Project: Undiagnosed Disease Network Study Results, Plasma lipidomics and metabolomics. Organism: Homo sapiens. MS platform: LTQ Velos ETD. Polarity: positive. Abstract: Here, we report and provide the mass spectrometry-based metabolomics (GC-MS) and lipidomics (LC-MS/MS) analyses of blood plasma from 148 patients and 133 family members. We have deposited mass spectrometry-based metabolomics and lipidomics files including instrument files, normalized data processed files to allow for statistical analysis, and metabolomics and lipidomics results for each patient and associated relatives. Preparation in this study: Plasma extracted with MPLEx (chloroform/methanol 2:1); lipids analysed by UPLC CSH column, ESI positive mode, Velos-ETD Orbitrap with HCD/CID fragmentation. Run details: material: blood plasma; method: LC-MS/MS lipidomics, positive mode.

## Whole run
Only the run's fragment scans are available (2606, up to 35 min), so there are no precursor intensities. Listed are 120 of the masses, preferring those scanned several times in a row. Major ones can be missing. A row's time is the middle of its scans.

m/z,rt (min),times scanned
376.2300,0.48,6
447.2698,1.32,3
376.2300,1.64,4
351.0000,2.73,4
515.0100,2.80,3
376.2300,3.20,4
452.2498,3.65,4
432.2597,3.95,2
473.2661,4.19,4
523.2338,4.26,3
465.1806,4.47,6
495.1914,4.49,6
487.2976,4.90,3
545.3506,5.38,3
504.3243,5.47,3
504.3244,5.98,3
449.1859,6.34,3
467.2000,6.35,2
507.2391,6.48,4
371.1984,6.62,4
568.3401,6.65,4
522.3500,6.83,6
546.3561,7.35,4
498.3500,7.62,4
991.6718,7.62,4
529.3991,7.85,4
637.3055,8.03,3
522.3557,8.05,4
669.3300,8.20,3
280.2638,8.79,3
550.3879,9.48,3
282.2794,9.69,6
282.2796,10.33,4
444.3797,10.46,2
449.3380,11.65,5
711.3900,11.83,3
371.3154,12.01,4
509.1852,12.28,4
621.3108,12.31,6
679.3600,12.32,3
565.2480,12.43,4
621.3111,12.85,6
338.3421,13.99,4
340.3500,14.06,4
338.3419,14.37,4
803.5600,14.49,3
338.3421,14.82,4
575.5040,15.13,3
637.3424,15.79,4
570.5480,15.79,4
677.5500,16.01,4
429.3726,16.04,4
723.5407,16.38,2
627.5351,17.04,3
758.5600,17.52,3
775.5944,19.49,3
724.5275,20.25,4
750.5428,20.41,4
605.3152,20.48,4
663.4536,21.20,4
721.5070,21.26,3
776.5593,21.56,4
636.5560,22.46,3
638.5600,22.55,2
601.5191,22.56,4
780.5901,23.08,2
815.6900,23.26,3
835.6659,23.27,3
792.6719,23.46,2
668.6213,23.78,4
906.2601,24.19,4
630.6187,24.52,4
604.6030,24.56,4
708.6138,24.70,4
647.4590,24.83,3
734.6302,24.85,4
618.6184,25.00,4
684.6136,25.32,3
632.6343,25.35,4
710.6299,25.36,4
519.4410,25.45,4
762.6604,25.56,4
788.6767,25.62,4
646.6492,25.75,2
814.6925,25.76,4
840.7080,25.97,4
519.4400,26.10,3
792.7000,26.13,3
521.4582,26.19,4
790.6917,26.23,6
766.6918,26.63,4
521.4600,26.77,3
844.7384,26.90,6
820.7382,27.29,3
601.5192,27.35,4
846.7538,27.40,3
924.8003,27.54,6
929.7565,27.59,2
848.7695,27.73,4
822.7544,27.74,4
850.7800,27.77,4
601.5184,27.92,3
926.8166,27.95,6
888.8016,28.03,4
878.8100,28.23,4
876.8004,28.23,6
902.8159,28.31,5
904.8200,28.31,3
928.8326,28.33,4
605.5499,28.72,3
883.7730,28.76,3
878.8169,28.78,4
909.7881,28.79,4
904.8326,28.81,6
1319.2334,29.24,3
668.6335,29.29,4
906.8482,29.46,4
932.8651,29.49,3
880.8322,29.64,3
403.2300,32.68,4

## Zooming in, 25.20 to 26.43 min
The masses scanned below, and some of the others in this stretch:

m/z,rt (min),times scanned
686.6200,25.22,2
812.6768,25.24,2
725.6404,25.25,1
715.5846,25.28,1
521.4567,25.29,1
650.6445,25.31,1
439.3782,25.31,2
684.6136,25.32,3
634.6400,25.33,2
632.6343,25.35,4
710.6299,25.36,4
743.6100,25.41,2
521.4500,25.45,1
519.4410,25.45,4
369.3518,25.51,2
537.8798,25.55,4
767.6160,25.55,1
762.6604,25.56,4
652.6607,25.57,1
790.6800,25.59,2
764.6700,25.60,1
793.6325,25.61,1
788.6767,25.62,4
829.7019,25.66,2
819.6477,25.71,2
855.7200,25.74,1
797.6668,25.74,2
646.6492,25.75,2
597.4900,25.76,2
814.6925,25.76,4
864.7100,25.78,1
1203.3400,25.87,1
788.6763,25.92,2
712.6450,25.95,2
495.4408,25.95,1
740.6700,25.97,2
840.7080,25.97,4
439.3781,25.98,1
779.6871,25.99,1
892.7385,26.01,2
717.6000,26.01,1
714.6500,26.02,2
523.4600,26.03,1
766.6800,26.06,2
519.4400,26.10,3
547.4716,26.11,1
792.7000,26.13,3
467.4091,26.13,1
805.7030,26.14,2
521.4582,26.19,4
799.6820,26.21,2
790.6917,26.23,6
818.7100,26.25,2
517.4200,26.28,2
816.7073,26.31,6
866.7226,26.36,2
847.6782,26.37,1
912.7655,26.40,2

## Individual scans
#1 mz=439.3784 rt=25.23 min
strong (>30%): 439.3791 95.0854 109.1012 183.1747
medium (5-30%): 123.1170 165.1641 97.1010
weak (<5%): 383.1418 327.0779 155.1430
Best ion formula, uncertain: C27H51O4+. Class: Glycerolipids.
Peak assignments:
- 95.0854 = C7H11+
- 97.1010 = C7H13+
- 109.1012 = C8H13+
- 123.1170 = C9H15+
- 165.1641 = C12H21+
- 183.1747 = C12H23O+
- 439.3791 = C27H51O4+ (precursor)

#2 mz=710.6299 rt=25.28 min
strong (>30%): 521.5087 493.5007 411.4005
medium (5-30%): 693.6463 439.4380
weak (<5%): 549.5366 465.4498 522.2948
Composition C43H84NO6+; not identified further. A better scan would help confirm this.

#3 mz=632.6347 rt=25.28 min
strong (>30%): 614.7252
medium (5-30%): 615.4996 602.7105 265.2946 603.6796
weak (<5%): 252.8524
Best ion formula, uncertain: C42H82NO2+. A better scan would help confirm this. Some main peaks are unassigned, so the spectrum may be mixed.

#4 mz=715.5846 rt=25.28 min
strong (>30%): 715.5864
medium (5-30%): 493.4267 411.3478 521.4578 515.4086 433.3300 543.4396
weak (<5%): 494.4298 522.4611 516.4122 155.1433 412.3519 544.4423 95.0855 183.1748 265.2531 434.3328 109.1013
Likely formula C43H80O6 ([M+Na]+, ion C43H80NaO6+). Class: Glycerolipids.
Peak assignments:
- 95.0855 = C7H11+
- 109.1013 = C8H13+
- 155.1433 = C10H19O+
- 183.1748 = C12H23O+
- 265.2531 = C18H33O+
- 411.3478 = C25H47O4+
- 493.4267 = C31H57O4+
- 515.4086 = C31H56NaO4+
- 521.4578 = C33H61O4+
- 543.4396 = C33H60NaO4+
- 715.5864 = C43H80NaO6+ (precursor)

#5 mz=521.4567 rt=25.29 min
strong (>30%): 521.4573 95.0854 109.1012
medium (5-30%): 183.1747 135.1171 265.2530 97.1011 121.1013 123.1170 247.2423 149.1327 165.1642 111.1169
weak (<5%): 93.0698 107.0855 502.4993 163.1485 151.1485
Composition C33H61O4+; not identified further. Class: Glycerolipids.
Peak assignments:
- 93.0698 = C7H9+
- 95.0854 = C7H11+
- 97.1011 = C7H13+
- 107.0855 = C8H11+
- 109.1012 = C8H13+
- 111.1169 = C8H15+
- 121.1013 = C9H13+
- 123.1170 = C9H15+
- 135.1171 = C10H15+
- 149.1327 = C11H17+
- 151.1485 = C11H19+
- 163.1485 = C12H19+
- 165.1642 = C12H21+
- 183.1747 = C12H23O+
- 247.2423 = C18H31+
- 265.2530 = C18H33O+
- 521.4573 = C33H61O4+ (precursor)

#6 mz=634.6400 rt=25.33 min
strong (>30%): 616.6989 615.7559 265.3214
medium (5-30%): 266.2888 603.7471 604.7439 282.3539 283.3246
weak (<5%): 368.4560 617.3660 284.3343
Best ion formula, uncertain: C42H82NO2+. What was isolated is the M+2 isotope of that ion.

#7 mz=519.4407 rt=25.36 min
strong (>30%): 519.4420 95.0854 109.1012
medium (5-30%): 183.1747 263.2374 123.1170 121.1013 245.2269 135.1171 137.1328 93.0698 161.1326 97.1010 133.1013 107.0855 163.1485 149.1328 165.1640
Composition C33H59O4+; not identified further. Class: Glycerolipids.
Peak assignments:
- 93.0698 = C7H9+
- 95.0854 = C7H11+
- 97.1010 = C7H13+
- 107.0855 = C8H11+
- 109.1012 = C8H13+
- 121.1013 = C9H13+
- 123.1170 = C9H15+
- 133.1013 = C10H13+
- 135.1171 = C10H15+
- 137.1328 = C10H17+
- 149.1328 = C11H17+
- 161.1326 = C12H17+
- 163.1485 = C12H19+
- 165.1640 = C12H21+
- 183.1747 = C12H23O+
- 245.2269 = C18H29+
- 263.2374 = C18H31O+
- 519.4420 = C33H59O4+ (precursor)

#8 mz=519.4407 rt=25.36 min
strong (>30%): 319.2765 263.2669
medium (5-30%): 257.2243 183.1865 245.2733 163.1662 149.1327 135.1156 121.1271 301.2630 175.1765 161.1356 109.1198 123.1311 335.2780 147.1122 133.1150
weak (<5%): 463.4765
Composition C33H59O4+; not identified further. A better scan would help confirm this.

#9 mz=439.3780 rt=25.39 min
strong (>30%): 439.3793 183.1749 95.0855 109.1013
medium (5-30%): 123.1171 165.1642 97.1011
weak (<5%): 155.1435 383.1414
Best ion formula, uncertain: C27H51O4+. Class: Glycerolipids.
Peak assignments:
- 95.0855 = C7H11+
- 97.1011 = C7H13+
- 109.1013 = C8H13+
- 123.1171 = C9H15+
- 165.1642 = C12H21+
- 183.1749 = C12H23O+
- 439.3793 = C27H51O4+ (precursor)

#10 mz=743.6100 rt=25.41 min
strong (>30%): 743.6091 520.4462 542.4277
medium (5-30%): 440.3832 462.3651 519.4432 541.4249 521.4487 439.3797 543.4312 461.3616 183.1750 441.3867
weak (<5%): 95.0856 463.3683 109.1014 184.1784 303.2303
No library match. No formula scored well. Fragments with one fitting formula: 109.1014 C8H13+, 95.0856 C7H11+.

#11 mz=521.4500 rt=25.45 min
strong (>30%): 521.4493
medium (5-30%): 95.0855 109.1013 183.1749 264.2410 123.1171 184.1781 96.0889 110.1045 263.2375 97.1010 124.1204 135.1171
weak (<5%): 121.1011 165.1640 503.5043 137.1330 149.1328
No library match. No formula scored well. Fragments with one fitting formula: 165.1640 C12H21+, 149.1328 C11H17+, 137.1330 C10H17+, 135.1171 C10H15+, 123.1171 C9H15+, 121.1011 C9H13+, 109.1013 C8H13+, 97.1010 C7H13+, 95.0855 C7H11+.

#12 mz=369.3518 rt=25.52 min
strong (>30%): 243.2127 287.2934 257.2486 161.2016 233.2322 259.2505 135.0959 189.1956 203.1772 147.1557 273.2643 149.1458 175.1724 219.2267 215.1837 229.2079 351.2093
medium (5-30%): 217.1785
Best ion formula, uncertain: C27H45+. A better scan would help confirm this. Some main peaks are unassigned, so the spectrum may be mixed.

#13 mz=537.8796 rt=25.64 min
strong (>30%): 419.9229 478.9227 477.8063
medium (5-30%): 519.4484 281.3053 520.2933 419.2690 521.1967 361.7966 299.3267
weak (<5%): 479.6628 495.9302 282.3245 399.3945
Likely inorganic or metal-containing ion.

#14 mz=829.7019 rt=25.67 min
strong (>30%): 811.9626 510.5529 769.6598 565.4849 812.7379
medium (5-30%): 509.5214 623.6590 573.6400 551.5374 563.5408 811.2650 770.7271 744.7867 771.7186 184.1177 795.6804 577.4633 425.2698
Best ion formula, uncertain: C51H93N2O6+. Another ion of the same compound would help confirm this.

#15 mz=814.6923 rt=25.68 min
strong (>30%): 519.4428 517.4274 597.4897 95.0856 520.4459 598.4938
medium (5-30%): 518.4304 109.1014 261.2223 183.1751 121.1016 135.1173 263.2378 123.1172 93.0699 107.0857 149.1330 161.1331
Lipid: TG 48:5 (C51H88O6, [M+NH4]+).
Peak assignments:
- 93.0699 = C7H9+
- 95.0856 = C7H11+
- 107.0857 = C8H11+
- 109.1014 = C8H13+
- 121.1016 = C9H13+
- 123.1172 = C9H15+
- 135.1173 = C10H15+
- 149.1330 = C11H17+
- 161.1331 = C12H17+
- 183.1751 = C12H23O+
- 261.2223 = C18H29O+
- 263.2378 = C18H31O+
- 517.4274 = C33H57O4+
- 519.4428 = C33H59O4+
- 597.4897 = C39H65O4+

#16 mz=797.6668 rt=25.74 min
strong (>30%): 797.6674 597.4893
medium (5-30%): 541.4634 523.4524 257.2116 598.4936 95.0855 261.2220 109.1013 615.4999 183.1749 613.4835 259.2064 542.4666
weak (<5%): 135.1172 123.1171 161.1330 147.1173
Comes out with scan 15, and together they fit one molecule, C51H88O6, as [M+NH4]+ there and [M+H]+ here. From this scan alone: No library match. No formula scored well. Fragments with one fitting formula: 161.1330 C12H17+, 147.1173 C11H15+, 135.1172 C10H15+, 123.1171 C9H15+, 109.1013 C8H13+, 95.0855 C7H11+.

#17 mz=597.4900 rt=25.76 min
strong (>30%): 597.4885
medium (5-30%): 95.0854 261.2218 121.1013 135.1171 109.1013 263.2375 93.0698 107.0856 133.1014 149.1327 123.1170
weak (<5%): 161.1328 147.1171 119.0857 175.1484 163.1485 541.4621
Likely formula C39H66O5 ([M+H-H2O]+, ion C39H65O4+). Class: Glycerolipids.
Peak assignments:
- 93.0698 = C7H9+
- 95.0854 = C7H11+
- 107.0856 = C8H11+
- 109.1013 = C8H13+
- 119.0857 = C9H11+
- 121.1013 = C9H13+
- 123.1170 = C9H15+
- 133.1014 = C10H13+
- 135.1171 = C10H15+
- 147.1171 = C11H15+
- 149.1327 = C11H17+
- 161.1328 = C12H17+
- 163.1485 = C12H19+
- 175.1484 = C13H19+
- 261.2218 = C18H29O+
- 263.2375 = C18H31O+
- 541.4621 = C36H61O3+ (loss of C3H4O)
- 597.4885 = C39H65O4+ (precursor)

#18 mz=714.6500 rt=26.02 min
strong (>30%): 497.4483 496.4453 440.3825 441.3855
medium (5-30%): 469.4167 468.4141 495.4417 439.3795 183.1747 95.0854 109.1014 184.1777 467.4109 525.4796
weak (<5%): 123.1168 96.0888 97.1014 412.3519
Best ion formula, uncertain: C43H86NO6+. What was isolated is the M+2 isotope of that ion.

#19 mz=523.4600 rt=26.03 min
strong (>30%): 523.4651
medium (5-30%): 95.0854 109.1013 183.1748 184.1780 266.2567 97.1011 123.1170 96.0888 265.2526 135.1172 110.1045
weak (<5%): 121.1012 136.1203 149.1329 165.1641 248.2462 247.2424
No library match. No formula scored well. Fragments with one fitting formula: 165.1641 C12H21+, 149.1329 C11H17+, 135.1172 C10H15+, 123.1170 C9H15+, 121.1012 C9H13+, 109.1013 C8H13+, 97.1011 C7H13+, 95.0854 C7H11+.

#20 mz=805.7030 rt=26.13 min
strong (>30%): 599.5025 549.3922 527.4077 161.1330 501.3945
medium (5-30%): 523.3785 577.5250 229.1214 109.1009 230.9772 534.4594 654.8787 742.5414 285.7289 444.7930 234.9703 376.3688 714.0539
Best ion formula, uncertain: C49H93N2O6+. Another ion of the same compound would help confirm this.

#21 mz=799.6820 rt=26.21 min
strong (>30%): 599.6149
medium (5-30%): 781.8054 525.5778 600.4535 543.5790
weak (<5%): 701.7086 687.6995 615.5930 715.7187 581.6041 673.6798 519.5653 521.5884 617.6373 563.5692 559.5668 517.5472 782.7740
Best ion formula, uncertain: C51H91O6+. Another ion of the same compound would help confirm this.
Peak assignments:
- 599.6149 = C42H79O+

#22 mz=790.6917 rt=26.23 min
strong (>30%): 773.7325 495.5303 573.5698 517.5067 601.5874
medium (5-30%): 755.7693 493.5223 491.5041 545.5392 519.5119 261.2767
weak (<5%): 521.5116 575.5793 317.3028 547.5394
Composition C49H92NO6+; not identified further. A better scan would help confirm this.

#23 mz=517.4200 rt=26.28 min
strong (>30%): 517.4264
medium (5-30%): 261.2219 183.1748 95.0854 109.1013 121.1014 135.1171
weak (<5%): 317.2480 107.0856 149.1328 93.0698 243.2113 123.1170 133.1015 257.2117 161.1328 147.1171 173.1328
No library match. Ranked ion formulas (unconfirmed): C28H57N2O6+ 0.32. Fragments with one fitting formula: 173.1328 C13H17+, 161.1328 C12H17+, 149.1328 C11H17+, 147.1171 C11H15+, 135.1171 C10H15+, 133.1015 C10H13+, 123.1170 C9H15+, 121.1014 C9H13+, 109.1013 C8H13+, 107.0856 C8H11+, 95.0854 C7H11+, 93.0698 C7H9+.

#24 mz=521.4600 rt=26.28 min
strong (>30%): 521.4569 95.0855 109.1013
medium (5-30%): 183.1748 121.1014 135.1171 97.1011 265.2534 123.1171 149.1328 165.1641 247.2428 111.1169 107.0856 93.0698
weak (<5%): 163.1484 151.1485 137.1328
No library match. No formula scored well. Fragments with one fitting formula: 165.1641 C12H21+, 163.1484 C12H19+, 151.1485 C11H19+, 149.1328 C11H17+, 137.1328 C10H17+, 135.1171 C10H15+, 123.1171 C9H15+, 121.1014 C9H13+, 111.1169 C8H15+, 109.1013 C8H13+, 107.0856 C8H11+, 97.1011 C7H13+, 95.0855 C7H11+, 93.0698 C7H9+.

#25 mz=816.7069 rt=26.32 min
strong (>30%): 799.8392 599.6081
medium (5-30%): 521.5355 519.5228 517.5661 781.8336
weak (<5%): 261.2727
Best ion formula, uncertain: C51H94NO6+. A better scan would help confirm this.

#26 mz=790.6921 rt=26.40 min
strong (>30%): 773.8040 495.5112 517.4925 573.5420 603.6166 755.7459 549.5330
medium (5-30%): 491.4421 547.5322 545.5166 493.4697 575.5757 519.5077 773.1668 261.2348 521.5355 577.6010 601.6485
Best ion formula, uncertain: C49H92NO6+.

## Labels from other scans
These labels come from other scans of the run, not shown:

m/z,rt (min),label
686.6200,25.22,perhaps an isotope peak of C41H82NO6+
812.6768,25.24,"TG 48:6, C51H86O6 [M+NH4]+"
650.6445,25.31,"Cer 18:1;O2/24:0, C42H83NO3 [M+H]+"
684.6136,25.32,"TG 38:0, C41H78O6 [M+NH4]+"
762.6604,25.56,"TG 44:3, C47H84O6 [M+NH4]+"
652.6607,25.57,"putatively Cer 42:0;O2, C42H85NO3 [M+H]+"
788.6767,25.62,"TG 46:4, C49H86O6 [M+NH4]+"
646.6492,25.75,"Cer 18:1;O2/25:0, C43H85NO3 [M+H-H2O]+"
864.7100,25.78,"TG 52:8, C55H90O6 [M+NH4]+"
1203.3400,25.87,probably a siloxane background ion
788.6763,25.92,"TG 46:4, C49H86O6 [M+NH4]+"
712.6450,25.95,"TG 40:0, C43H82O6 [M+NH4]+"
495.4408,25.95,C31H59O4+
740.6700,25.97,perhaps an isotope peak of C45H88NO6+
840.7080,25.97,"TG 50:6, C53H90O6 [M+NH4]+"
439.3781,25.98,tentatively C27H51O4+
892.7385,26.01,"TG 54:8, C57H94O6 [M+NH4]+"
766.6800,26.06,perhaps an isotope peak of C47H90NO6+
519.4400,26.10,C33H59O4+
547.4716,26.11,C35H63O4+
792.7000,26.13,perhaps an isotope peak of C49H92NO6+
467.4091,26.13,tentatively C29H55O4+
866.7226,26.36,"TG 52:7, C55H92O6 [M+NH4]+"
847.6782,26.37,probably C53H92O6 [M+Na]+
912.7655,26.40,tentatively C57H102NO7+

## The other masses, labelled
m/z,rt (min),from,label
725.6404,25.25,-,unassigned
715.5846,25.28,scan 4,probably C43H80O6 [M+Na]+
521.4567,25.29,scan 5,C33H61O4+
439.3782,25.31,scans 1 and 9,tentatively C27H51O4+
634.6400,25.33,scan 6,perhaps an isotope peak of C42H82NO2+
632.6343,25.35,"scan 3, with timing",probably [M+H-H2O]+ of the molecule that gives 650.6445 (Cer 18:1;O2/24:0)
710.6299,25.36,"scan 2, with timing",probably [M+NH4]+ of the molecule that gives 715.5846 (C43H80O6)
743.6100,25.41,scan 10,unassigned
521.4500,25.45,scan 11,unassigned
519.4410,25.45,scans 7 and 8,C33H59O4+
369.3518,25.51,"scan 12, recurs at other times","tentatively C27H45+ (the spectrum may be mixed) (perhaps background, or a peak's tail)"
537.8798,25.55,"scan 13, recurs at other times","probably an inorganic or metal-containing ion (perhaps background, or a peak's tail)"
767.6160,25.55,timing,probably [M+Na]+ of the molecule that gives 762.6604 (TG 44:3)
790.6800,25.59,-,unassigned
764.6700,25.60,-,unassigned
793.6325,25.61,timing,probably [M+Na]+ of the molecule that gives 788.6767 (TG 46:4)
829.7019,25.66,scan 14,tentatively C51H93N2O6+
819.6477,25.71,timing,probably [M+Na]+ of the molecule that gives 814.6925 (TG 48:5)
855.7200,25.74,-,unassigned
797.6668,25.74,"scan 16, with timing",probably [M+H]+ of the molecule that gives 814.6925 (TG 48:5)
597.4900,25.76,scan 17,probably C39H66O5 [M+H-H2O]+
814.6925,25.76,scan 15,"TG 48:5, C51H88O6 [M+NH4]+"
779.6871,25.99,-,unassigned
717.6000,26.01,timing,probably [M+Na]+ of the molecule that gives 712.6450 (TG 40:0)
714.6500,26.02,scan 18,perhaps an isotope peak of C43H86NO6+
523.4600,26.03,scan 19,unassigned
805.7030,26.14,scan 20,tentatively C49H93N2O6+
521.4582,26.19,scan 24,unassigned
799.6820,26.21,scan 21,tentatively C51H91O6+
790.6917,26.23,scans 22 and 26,probably C49H92NO6+
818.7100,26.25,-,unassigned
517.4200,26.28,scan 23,unassigned
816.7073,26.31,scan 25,tentatively C51H94NO6+

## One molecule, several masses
- At 25.28 min, 2 masses probably come from one molecule, C43H80O6: 715.5846 [M+Na]+ and 710.6299 [M+NH4]+.
- At 25.31 min, 2 masses probably come from one molecule, Cer 18:1;O2/24:0 (C42H83NO3): 650.6445 [M+H]+ and 632.6343 [M+H-H2O]+.
- At 25.56 min, 2 masses probably come from one molecule, TG 44:3 (C47H84O6): 762.6604 [M+NH4]+ and 767.6160 [M+Na]+.
- At 25.62 min, 2 masses probably come from one molecule, TG 46:4 (C49H86O6): 788.6767 [M+NH4]+ and 793.6325 [M+Na]+.
- At 25.76 min, 3 masses probably come from one molecule, TG 48:5 (C51H88O6): 814.6925 [M+NH4]+, 797.6668 [M+H]+ and 819.6477 [M+Na]+.
- At 25.95 min, 2 masses probably come from one molecule, TG 40:0 (C43H82O6): 712.6450 [M+NH4]+ and 717.6000 [M+Na]+.